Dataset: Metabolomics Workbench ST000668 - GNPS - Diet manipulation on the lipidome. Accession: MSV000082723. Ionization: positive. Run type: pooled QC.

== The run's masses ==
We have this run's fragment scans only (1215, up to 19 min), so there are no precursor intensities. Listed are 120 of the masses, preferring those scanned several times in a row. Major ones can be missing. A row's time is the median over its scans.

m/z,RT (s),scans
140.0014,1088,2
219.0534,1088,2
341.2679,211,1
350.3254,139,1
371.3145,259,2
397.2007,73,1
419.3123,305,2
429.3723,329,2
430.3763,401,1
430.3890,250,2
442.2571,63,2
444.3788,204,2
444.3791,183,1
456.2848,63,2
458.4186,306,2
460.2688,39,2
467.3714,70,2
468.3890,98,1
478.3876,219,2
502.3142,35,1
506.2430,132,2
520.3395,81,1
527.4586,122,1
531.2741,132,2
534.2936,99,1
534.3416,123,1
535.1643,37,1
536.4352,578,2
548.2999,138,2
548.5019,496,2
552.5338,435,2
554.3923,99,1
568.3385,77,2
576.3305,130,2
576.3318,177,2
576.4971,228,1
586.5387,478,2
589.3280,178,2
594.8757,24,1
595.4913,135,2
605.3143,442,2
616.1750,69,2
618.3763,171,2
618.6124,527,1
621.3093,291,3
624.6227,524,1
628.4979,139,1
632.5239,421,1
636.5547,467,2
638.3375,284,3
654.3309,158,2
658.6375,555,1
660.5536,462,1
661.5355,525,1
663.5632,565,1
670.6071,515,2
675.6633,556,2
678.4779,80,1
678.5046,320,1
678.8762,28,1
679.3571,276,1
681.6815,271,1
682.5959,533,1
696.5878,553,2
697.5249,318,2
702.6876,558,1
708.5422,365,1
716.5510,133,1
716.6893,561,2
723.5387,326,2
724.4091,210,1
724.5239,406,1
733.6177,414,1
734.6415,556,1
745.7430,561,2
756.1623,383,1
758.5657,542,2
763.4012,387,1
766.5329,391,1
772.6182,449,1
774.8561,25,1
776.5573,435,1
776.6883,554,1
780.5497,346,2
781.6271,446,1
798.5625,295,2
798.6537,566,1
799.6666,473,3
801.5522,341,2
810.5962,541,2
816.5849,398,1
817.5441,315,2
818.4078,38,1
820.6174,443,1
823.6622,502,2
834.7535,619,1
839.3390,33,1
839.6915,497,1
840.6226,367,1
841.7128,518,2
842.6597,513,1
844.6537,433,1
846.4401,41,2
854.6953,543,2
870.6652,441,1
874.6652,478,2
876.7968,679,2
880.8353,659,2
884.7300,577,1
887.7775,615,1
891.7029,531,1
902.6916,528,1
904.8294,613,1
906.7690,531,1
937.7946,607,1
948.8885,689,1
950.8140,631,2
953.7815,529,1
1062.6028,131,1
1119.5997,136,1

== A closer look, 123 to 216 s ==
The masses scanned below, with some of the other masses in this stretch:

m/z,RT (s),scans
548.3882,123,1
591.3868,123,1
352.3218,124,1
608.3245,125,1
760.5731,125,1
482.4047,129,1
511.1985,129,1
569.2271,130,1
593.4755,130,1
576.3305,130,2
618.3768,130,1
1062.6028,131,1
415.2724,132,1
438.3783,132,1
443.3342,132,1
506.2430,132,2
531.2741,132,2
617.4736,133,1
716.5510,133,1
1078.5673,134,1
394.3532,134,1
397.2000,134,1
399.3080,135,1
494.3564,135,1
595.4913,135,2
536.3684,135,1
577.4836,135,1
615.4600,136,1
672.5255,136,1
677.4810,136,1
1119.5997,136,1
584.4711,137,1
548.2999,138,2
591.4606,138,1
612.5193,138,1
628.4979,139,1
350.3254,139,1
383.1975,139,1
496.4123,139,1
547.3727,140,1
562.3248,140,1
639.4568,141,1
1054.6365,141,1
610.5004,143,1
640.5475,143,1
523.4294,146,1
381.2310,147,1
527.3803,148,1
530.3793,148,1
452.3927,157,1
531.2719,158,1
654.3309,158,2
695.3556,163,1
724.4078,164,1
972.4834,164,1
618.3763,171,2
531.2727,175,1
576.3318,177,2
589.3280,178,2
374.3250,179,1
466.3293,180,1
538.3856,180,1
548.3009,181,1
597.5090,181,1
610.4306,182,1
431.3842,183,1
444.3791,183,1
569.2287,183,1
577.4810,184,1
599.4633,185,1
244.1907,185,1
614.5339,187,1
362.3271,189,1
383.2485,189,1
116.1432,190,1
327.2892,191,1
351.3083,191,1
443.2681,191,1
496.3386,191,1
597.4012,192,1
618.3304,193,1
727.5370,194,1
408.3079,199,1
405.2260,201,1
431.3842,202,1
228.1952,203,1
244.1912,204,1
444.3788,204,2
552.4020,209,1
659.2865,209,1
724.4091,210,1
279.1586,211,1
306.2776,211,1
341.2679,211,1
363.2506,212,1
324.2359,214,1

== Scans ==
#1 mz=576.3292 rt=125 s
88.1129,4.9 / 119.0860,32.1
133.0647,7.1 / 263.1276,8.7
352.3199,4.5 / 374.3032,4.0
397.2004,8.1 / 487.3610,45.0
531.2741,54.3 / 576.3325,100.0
Neutral losses: C2H7N to 531.2741. Low-mass fragments fit 119.0860 C9H11+, 88.1129 C5H14N+. Formula candidates: C28H51NO9P+, score 0.18.

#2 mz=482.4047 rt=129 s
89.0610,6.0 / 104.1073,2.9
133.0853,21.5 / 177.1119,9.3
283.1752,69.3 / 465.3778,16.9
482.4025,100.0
C25H56NO7+; most likely C25H52O7 as [M+NH4]+. No structure assigned. (p = 0.94). Class: Organooxygen compounds.
Peaks: 283.1752 C12H27O7+; 465.3778 C25H53O7+ (NH3 lost); 482.4025 C25H56NO7+ precursor
Ranked candidates for C25H52O7 [M+NH4]+: CCCCCCCCCCCCCOCCOCCOCCOCCOCCOCCO: 22%; CCCCCCCCCCCC(C)OCCOCCOCCOCCOCCOCCO (in silico): 10%; something else: 68%

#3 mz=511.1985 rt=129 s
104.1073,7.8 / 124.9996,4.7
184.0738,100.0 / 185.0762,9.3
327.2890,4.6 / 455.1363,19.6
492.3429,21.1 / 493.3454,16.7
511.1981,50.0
Neutral losses: C4H8 to 455.1363. Low-mass fragments fit 104.1073 C5H14NO+.

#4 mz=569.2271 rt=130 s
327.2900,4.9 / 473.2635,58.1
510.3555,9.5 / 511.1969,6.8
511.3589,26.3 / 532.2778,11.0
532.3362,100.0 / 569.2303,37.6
Best ion formula, uncertain: C33H38KO6+. This ion alone may not settle the call. Much of the strong signal is not assigned to this ion.

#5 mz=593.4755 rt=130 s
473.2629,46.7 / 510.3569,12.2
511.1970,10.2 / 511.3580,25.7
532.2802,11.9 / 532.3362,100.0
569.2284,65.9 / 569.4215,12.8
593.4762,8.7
Best ion formula, uncertain: C36H65O6+. This ion alone may not settle the call. Much of the strong signal is not assigned to this ion.

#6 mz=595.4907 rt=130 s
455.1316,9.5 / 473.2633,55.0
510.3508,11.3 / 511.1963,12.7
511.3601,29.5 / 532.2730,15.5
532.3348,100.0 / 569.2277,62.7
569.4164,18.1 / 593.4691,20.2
Best ion formula, uncertain: C36H67O6+. The call may need more than this one scan. Much of the strong signal is not assigned to this ion.

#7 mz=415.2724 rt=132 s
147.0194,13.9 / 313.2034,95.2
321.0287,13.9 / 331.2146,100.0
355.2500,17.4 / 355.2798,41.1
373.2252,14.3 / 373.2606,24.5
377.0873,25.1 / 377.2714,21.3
Neutral losses: C2H2O to 373.2606, C3H6 to 373.2252, C2H4O2 to 355.2500.

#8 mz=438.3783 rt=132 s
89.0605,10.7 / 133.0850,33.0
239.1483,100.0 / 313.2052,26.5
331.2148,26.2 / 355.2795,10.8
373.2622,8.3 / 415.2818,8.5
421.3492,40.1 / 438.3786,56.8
C23H52NO6+; most likely C23H48O6 as [M+NH4]+. No structure assigned. This scan alone may not settle the call. (p = 0.79).
Peaks: 239.1483 C10H23O6+; 421.3492 C23H49O6+ (NH3 lost); 438.3786 C23H52NO6+ precursor
Ranked candidates for C23H48O6 [M+NH4]+: 2-[2-[2-[2-(2-tridecoxyethoxy)ethoxy]ethoxy]ethoxy]ethanol, CCCCCCCCCCCCCOCCOCCOCCOCCOCCO: 12%; CCCCCCCCCCCC(C)OCCOCCOCCOCCOCCO (in silico): 4%; something else: 84%

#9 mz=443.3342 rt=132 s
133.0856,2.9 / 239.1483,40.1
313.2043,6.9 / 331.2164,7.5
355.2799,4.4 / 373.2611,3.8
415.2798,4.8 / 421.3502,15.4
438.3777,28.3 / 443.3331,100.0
Comes out with scan 8, and together they fit one molecule, C23H48O6, as [M+NH4]+ there and [M+Na]+ here. So this ion is probably C23H48NaO6+.

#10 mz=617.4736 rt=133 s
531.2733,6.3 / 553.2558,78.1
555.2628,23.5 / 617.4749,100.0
Best ion formula, uncertain: C36H66NaO6+. This ion alone may not settle the call. Much of the strong signal is not assigned to this ion.

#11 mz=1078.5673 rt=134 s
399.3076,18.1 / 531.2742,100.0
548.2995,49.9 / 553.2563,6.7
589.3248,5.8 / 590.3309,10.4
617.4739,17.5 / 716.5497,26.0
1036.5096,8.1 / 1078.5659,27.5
Best ion formula, uncertain: C66H80NO12+. This ion alone may not settle the call. Much of the strong signal is not assigned to this ion.

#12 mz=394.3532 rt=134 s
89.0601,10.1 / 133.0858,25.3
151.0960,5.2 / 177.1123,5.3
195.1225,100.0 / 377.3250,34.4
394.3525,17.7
C21H48NO5+; most likely C21H44O5 as [M+NH4]+. No structure assigned. (p = 0.95). Class: Organooxygen compounds.
Peaks: 151.0960 C6H15O4+; 195.1225 C8H19O5+; 377.3250 C21H45O5+ (NH3 lost); 394.3525 C21H48NO5+ precursor
Ranked candidates for C21H44O5 [M+NH4]+: 2-[2-[2-(2-tridecoxyethoxy)ethoxy]ethoxy]ethanol, CCCCCCCCCCCCCOCCOCCOCCOCCO: 26%; 2-[2-[2-[2-(11-methyldodecoxy)ethoxy]ethoxy]ethoxy]ethanol, CC(C)CCCCCCCCCCOCCOCCOCCOCCO: 3%; something else: 71%

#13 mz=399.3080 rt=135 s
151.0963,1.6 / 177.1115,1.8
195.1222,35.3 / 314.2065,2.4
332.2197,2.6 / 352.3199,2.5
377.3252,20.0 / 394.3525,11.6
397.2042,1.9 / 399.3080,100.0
Comes out with scan 12, and together they fit one molecule, C21H44O5, as [M+NH4]+ there and [M+Na]+ here. That would make the ion C21H44NaO5+.
Peaks: 151.0963 C6H15O4+; 195.1222 C8H19O5+; 399.3080 C21H44NaO5+ precursor

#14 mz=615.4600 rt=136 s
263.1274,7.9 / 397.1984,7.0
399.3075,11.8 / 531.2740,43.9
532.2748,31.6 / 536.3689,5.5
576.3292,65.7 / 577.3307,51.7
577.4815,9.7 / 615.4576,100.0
Best ion formula, uncertain: C36H64NaO6+. This ion alone may not settle the call. Much of the strong signal is not assigned to this ion.

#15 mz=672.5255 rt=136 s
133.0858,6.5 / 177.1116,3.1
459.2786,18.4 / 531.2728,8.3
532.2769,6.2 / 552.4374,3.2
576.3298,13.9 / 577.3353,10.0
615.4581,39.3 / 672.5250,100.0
C34H74NO11+; most likely C34H70O11 as [M+NH4]+. No structure assigned.

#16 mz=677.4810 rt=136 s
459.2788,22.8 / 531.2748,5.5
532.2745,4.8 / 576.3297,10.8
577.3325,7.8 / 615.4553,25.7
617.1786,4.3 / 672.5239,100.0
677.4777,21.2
Appears at about the same time as scan 15, and the two masses fit one molecule, C34H70O11, as [M+NH4]+ there and [M+Na]+ here. That would make the ion C34H70NaO11+.

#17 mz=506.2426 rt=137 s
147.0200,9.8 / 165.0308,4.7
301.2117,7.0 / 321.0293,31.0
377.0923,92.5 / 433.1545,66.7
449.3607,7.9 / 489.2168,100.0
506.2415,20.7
C23H42NO7P2+; most likely C23H38O7P2 as [M+NH4]+. No structure assigned. (p = 0.81).
Peaks: 147.0200 C5H8O3P+; 165.0308 C5H10O4P+; 321.0293 C11H15O7P2+; 377.0923 C15H23O7P2+; 433.1545 C19H31O7P2+ (C4H11N lost); 489.2168 C23H39O7P2+ (NH3 lost); 506.2415 C23H42NO7P2+ precursor
Ranked candidates for C23H38O7P2 [M+NH4]+: CC(C)(C)c1cc(C(C)(C)C)c(OP2OCC3(CO2)COP(=O)(O)OC3)c(C(C)(C)C)c1 (in silico): 18%; something else: 82%

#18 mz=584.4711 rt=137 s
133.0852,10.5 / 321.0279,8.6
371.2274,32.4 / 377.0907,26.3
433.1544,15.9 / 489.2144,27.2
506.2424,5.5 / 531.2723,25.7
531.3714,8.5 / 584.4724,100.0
Tentatively CCCCCCCCCCCCCCOCCOCCOCCOCCOCCOCCOCCOCCO or a related isomer (C30H62O9, [M+NH4]+).

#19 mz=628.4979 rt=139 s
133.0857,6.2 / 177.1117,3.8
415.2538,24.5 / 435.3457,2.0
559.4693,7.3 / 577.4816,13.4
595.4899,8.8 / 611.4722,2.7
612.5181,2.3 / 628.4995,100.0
Best ion formula, uncertain: C32H70NO10+. (p = 0.64).
Peaks: 133.0857 C6H13O3+; 177.1117 C8H17O4+; 415.2538 C18H39O10+; 611.4722 C32H67O10+ (NH3 lost); 628.4995 C32H70NO10+ precursor
Ranked candidates for C32H66O10 [M+NH4]+: CCCCCCCCCCCCCCOCCOCCOCCOCCOCCOCCOCCOCCOCCO: 24%; CCCCCCCCCCCCC(C)OCCOCCOCCOCCOCCOCCOCCOCCOCCO (in silico): 4%; something else: 72%

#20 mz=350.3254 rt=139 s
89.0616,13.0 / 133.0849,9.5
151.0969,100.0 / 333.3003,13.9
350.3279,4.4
Tentatively 2-[2-(2-tridecoxyethoxy)ethoxy]ethanol, CCCCCCCCCCCCCOCCOCCOCCO or a related isomer (C19H40O4, [M+NH4]+). (p = 0.51). Class: Organooxygen compounds.
Peaks: 151.0969 C6H15O4+; 333.3003 C19H41O4+ (NH3 lost); 350.3279 C19H44NO4+ precursor

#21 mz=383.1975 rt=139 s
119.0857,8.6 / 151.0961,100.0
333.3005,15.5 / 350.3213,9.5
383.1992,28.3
Low-mass fragments fit 119.0857 C9H11+. Formula candidates: C22H27N2O4+, score 0.12.

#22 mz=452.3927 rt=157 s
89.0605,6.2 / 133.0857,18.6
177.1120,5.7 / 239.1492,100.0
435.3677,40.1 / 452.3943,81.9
C24H54NO6+; most likely C24H50O6 as [M+NH4]+. No structure assigned. (p = 0.98). Class: Organooxygen compounds.
Peaks: 239.1492 C10H23O6+; 435.3677 C24H51O6+ (NH3 lost); 452.3943 C24H54NO6+ precursor
Ranked candidates for C24H50O6 [M+NH4]+: CCCCCCCCCCCCCCOCCOCCOCCOCCOCCO: 43%; CCCCCCCCCCCCC(C)OCCOCCOCCOCCOCCO (in silico): 5%; something else: 52%

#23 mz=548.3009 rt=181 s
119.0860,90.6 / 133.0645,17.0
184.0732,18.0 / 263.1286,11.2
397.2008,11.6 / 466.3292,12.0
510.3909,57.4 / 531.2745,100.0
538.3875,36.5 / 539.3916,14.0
C33H42NO6+; most likely C33H38O6 as [M+NH4]+. No structure assigned. This scan alone may not settle the call. (p = 0.83).
Peaks: 119.0860 C9H11+; 133.0645 C9H9O+; 263.1286 C15H19O4+; 397.2008 C24H29O5+; 531.2745 C33H39O6+ (NH3 lost)

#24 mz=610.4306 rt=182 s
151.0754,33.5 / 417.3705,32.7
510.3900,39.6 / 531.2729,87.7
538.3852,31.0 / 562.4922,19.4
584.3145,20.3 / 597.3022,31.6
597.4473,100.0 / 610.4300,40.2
Composition C34H60NO8+; not identified further. This scan alone may not settle the call. Much of the strong signal is not assigned to this ion.

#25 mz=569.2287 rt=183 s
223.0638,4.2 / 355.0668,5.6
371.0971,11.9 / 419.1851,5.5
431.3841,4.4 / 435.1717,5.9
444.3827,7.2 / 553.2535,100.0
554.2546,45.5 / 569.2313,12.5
Appears at about the same time as scan 23, and together they fit one molecule, C33H38O6, as [M+NH4]+ there and [M+K]+ here. That would make the ion C33H38KO6+.

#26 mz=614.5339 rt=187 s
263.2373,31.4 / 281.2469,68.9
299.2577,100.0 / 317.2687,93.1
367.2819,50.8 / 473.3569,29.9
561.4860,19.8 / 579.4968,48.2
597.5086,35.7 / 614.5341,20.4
Composition C36H72NO6+; not identified further. (p = 0.95).
Peaks: 263.2373 C18H31O+; 281.2469 C18H33O2+; 299.2577 C18H35O3+; 317.2687 C18H37O4+; 561.4860 C36H65O4+ (2 H2O + NH3 lost); 579.4968 C36H67O5+ (H2O + NH3 lost); 597.5086 C36H69O6+ (NH3 lost); 614.5341 C36H72NO6+ precursor

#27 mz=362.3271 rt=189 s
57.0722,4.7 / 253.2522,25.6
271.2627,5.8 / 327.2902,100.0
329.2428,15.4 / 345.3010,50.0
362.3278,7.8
Likely the lipid MG 17:0 (C20H40O4, [M+NH4]+). (p = 0.83).
Peaks: 253.2522 C17H33O+; 271.2627 C17H35O2+ (C3H9NO2 lost); 327.2902 C20H39O3+ (H2O + NH3 lost); 345.3010 C20H41O4+ (NH3 lost); 362.3278 C20H44NO4+ precursor

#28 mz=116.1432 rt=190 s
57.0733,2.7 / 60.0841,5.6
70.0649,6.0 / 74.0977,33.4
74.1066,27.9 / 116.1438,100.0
C7H18N+; most likely C7H17N as [M+H]+. No structure assigned.

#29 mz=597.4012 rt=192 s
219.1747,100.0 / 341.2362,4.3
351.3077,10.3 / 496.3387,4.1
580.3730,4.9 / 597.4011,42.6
Tentatively Cn1c(=O)n(Cc2cc(C(C)(C)C)c(O)c(C(C)(C)C)c2)c(=O)n(Cc2cc(C(C)(C)C)c(O)c(C(C)(C)C)c2)c1=O (C34H49N3O5, [M+NH4]+). (p = 0.63). Class: Benzene and substituted derivatives.
Peaks: 219.1747 C15H23O+; 341.2362 C20H29N4O+; 351.3077 C26H39+; 496.3387 C31H46NO4+; 580.3730 C34H50N3O5+ (NH3 lost); 597.4011 C34H53N4O5+ precursor
Ranked candidates for C34H49N3O5 [M+NH4]+: Cn1c(=O)n(Cc2cc(C(C)(C)C)c(O)c(C(C)(C)C)c2)c(=O)n(Cc2cc(C(C)(C)C)c(O)c(C(C)(C)C)c2)c1=O: 63%; something else: 37%

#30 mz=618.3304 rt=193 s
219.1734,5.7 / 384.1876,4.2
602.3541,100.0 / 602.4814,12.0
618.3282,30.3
Appears at about the same time as scan 29, and together they fit one molecule, C34H49N3O5, as [M+NH4]+ there and [M+K]+ here. That would make the ion C34H49KN3O5+.

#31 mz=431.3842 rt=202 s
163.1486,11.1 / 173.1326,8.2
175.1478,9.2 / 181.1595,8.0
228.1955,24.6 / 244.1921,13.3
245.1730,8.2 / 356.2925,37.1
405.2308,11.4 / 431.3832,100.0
Low-mass fragments fit 173.1326 C13H17+, 163.1486 C12H19+. Formula candidates: C24H51N2O4+, score 0.23.

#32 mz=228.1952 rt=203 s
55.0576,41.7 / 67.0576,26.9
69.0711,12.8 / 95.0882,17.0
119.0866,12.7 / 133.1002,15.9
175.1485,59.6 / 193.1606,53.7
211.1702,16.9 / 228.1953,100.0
Neutral losses: NH3 to 211.1702. Low-mass fragments fit 69.0711 C5H9+.

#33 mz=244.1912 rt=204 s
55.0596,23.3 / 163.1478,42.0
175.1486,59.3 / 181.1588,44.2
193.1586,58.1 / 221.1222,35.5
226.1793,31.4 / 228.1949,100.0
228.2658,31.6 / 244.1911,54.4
Composition C13H26NO3+; not identified further.

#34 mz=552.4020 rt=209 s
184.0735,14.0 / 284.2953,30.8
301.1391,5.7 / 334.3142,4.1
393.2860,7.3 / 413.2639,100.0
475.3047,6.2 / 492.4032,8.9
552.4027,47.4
Best ion formula, uncertain: C28H59NO7P+. (p = 0.73). Class: Glycerophospholipids.
Peaks: 184.0735 C5H15NO4P+; 284.2953 C18H38NO+; 301.1391 C11H26O7P+; 413.2639 C19H42O7P+; 552.4027 C28H59NO7P+ precursor
Ranked candidates for C28H58NO7P [M+H]+: CC(C)CCCCCCCCCCCCCC(C)CC(=O)OCC(O)COP(=O)([O-])OCC[N+](C)(C)C: 6%; something else: 94%

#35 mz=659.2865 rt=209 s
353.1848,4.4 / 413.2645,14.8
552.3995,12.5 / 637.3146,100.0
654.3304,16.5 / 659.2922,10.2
Best ion formula, uncertain: C33H50NaO8P2+. Much of the strong signal is not assigned to this ion.

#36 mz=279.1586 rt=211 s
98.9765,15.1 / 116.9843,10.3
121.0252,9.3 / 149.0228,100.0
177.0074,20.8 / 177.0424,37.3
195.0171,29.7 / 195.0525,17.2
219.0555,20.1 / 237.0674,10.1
C16H23O4+; most likely C16H22O4 as [M+H]+. No structure assigned.

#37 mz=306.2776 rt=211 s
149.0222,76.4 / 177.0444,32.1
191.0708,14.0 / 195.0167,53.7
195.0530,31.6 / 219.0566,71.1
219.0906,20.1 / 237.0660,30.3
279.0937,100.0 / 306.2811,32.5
Best ion formula, uncertain: C18H37NNaO+. This ion alone may not settle the call. Much of the strong signal is not assigned to this ion.

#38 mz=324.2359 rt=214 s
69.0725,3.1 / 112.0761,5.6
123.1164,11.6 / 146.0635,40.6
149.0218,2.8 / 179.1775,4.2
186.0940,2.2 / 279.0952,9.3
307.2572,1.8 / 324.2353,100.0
Formula candidates: C19H34NOS+, score 0.16.

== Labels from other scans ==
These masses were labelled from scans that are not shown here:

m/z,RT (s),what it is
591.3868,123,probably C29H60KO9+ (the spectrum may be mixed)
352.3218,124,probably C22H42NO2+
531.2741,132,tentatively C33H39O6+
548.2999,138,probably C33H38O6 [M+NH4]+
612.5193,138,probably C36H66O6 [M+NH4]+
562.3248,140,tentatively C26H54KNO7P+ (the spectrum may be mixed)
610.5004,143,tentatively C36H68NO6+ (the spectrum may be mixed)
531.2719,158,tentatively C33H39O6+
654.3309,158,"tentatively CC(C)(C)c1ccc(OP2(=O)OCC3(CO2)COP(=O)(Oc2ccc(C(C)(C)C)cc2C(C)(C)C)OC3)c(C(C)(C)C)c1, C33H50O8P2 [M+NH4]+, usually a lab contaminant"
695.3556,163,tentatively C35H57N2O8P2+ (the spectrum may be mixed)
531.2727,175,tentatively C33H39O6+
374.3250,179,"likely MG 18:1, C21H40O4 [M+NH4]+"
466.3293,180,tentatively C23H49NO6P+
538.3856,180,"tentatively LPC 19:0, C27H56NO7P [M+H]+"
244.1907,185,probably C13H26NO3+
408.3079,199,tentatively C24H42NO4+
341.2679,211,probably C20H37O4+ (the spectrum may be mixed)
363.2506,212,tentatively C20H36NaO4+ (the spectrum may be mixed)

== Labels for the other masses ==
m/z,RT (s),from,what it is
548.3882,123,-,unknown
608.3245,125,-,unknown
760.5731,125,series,"likely an ethoxylated polymer, one of a series with steps of C2H4O"
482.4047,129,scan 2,"probably C25H52O7 [M+NH4]+, in a PEG-type series, so probably a contaminant"
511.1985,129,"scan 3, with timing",probably [M+Na]+ of the molecule that gives 506.2430 (C23H38O7P2)
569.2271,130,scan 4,tentatively C33H38KO6+ (the spectrum may be mixed)
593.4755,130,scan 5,tentatively C36H65O6+ (the spectrum may be mixed)
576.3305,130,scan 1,unknown
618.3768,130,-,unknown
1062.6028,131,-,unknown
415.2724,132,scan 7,unknown
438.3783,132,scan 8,"probably C23H48O6 [M+NH4]+, in a PEG-type series, so probably a contaminant"
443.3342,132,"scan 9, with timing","probably [M+Na]+ of the molecule that gives 438.3783 (C23H48O6), in a PEG-type series, so probably a contaminant"
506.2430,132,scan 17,probably C23H38O7P2 [M+NH4]+
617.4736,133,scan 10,tentatively C36H66NaO6+ (the spectrum may be mixed)
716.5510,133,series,"likely an ethoxylated polymer, one of a series with steps of C2H4O"
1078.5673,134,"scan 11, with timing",probably [2M+NH4]+ of the molecule that gives 548.2999 (C33H38O6)
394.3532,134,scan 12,"probably C21H44O5 [M+NH4]+, in a PEG-type series, so probably a contaminant"
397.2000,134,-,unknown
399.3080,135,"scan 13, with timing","probably [M+Na]+ of the molecule that gives 394.3532 (C21H44O5), in a PEG-type series, so probably a contaminant"
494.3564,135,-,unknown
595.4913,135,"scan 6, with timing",probably [M+H]+ of the molecule that gives 612.5193 (C36H66O6)
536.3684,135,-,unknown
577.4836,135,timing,probably [M+H-H2O]+ of the molecule that gives 612.5193 (C36H66O6)
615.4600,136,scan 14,tentatively C36H64NaO6+ (the spectrum may be mixed)
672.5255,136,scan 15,"probably C34H70O11 [M+NH4]+, in a PEG-type series, so probably a contaminant"
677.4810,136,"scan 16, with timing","probably [M+Na]+ of the molecule that gives 672.5255 (C34H70O11), in a PEG-type series, so probably a contaminant"
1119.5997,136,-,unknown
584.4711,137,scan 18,"tentatively CCCCCCCCCCCCCCOCCOCCOCCOCCOCCOCCOCCOCCO or an isomer, C30H62O9 [M+NH4]+, usually a lab contaminant"
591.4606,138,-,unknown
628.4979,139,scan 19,"tentatively C32H70NO10+, in a PEG-type series, so probably a contaminant"
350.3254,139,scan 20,"tentatively 2-[2-(2-tridecoxyethoxy)ethoxy]ethanol or an isomer, C19H40O4 [M+NH4]+, usually a lab contaminant"
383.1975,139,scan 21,unknown
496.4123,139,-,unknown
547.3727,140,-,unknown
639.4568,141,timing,probably [M+2Na-H]+ of the molecule that gives 612.5193 (C36H66O6)
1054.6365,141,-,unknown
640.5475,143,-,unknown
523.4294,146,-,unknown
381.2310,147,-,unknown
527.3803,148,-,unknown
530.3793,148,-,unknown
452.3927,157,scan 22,probably C24H50O6 [M+NH4]+
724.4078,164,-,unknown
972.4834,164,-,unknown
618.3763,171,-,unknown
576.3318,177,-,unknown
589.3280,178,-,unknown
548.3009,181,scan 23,probably C33H38O6 [M+NH4]+
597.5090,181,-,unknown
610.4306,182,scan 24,probably C34H60NO8+ (the spectrum may be mixed)
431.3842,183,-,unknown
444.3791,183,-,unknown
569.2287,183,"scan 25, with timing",probably [M+K]+ of the molecule that gives 548.3009 (C33H38O6)
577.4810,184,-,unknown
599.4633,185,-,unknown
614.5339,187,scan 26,C36H72NO6+
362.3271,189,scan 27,"likely MG 17:0, C20H40O4 [M+NH4]+"
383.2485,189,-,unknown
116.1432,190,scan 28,probably C7H17N [M+H]+
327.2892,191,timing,probably [M+H-H2O]+ of the molecule that gives 362.3271 (likely MG 17:0)
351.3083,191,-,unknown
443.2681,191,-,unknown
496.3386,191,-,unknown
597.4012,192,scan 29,"tentatively Cn1c(=O)n(Cc2cc(C(C)(C)C)c(O)c(C(C)(C)C)c2)c(=O)n(Cc2cc(C(C)(C)C)c(O)c(C(C)(C)C)c2)c1=O, C34H49N3O5 [M+NH4]+, usually a lab contaminant"
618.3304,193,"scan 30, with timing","probably [M+K]+ of the molecule that gives 597.4012 (C34H49N3O5), usually a lab contaminant"
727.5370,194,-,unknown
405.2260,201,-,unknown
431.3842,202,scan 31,unknown
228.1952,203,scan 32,unknown
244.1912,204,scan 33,probably C13H26NO3+
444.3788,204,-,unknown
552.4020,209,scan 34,tentatively C28H59NO7P+
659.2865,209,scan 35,tentatively C33H50NaO8P2+ (the spectrum may be mixed)
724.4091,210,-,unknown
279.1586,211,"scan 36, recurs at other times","probably C16H22O4 [M+H]+ (perhaps background, or a peak's tail)"
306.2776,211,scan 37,tentatively C18H37NNaO+ (the spectrum may be mixed)
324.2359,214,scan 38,unknown

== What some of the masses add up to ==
- At 132 s, 2 masses probably come from one molecule, C23H48O6, in a PEG-type series, so probably a contaminant: 438.3783 [M+NH4]+ and 443.3342 [M+Na]+.
- At 132 s, 2 masses probably come from one molecule, C23H38O7P2: 506.2430 [M+NH4]+ and 511.1985 [M+Na]+.
- At 134 s, 2 masses probably come from one molecule, C21H44O5, in a PEG-type series, so probably a contaminant: 394.3532 [M+NH4]+ and 399.3080 [M+Na]+.
- At 136 s, 2 masses probably come from one molecule, C34H70O11, in a PEG-type series, so probably a contaminant: 672.5255 [M+NH4]+ and 677.4810 [M+Na]+.
- At 138 s, 2 masses probably come from one molecule, C33H38O6: 548.2999 [M+NH4]+ and 1078.5673 [2M+NH4]+.
- At 138 s, 4 masses probably come from one molecule, C36H66O6: 612.5193 [M+NH4]+, 595.4913 [M+H]+, 577.4836 [M+H-H2O]+ and 639.4568 [M+2Na-H]+.
- At 181 s, 2 masses probably come from one molecule, C33H38O6: 548.3009 [M+NH4]+ and 569.2287 [M+K]+.
- At 189 s, 2 masses probably come from one molecule, likely MG 17:0 (C20H40O4): 362.3271 [M+NH4]+ and 327.2892 [M+H-H2O]+.
- At 192 s, 2 masses probably come from one molecule, tentatively Cn1c(=O)n(Cc2cc(C(C)(C)C)c(O)c(C(C)(C)C)c2)c(=O)n(Cc2cc(C(C)(C)C)c(O)c(C(C)(C)C)c2)c1=O (C34H49N3O5), usually a lab contaminant: 597.4012 [M+NH4]+ and 618.3304 [M+K]+.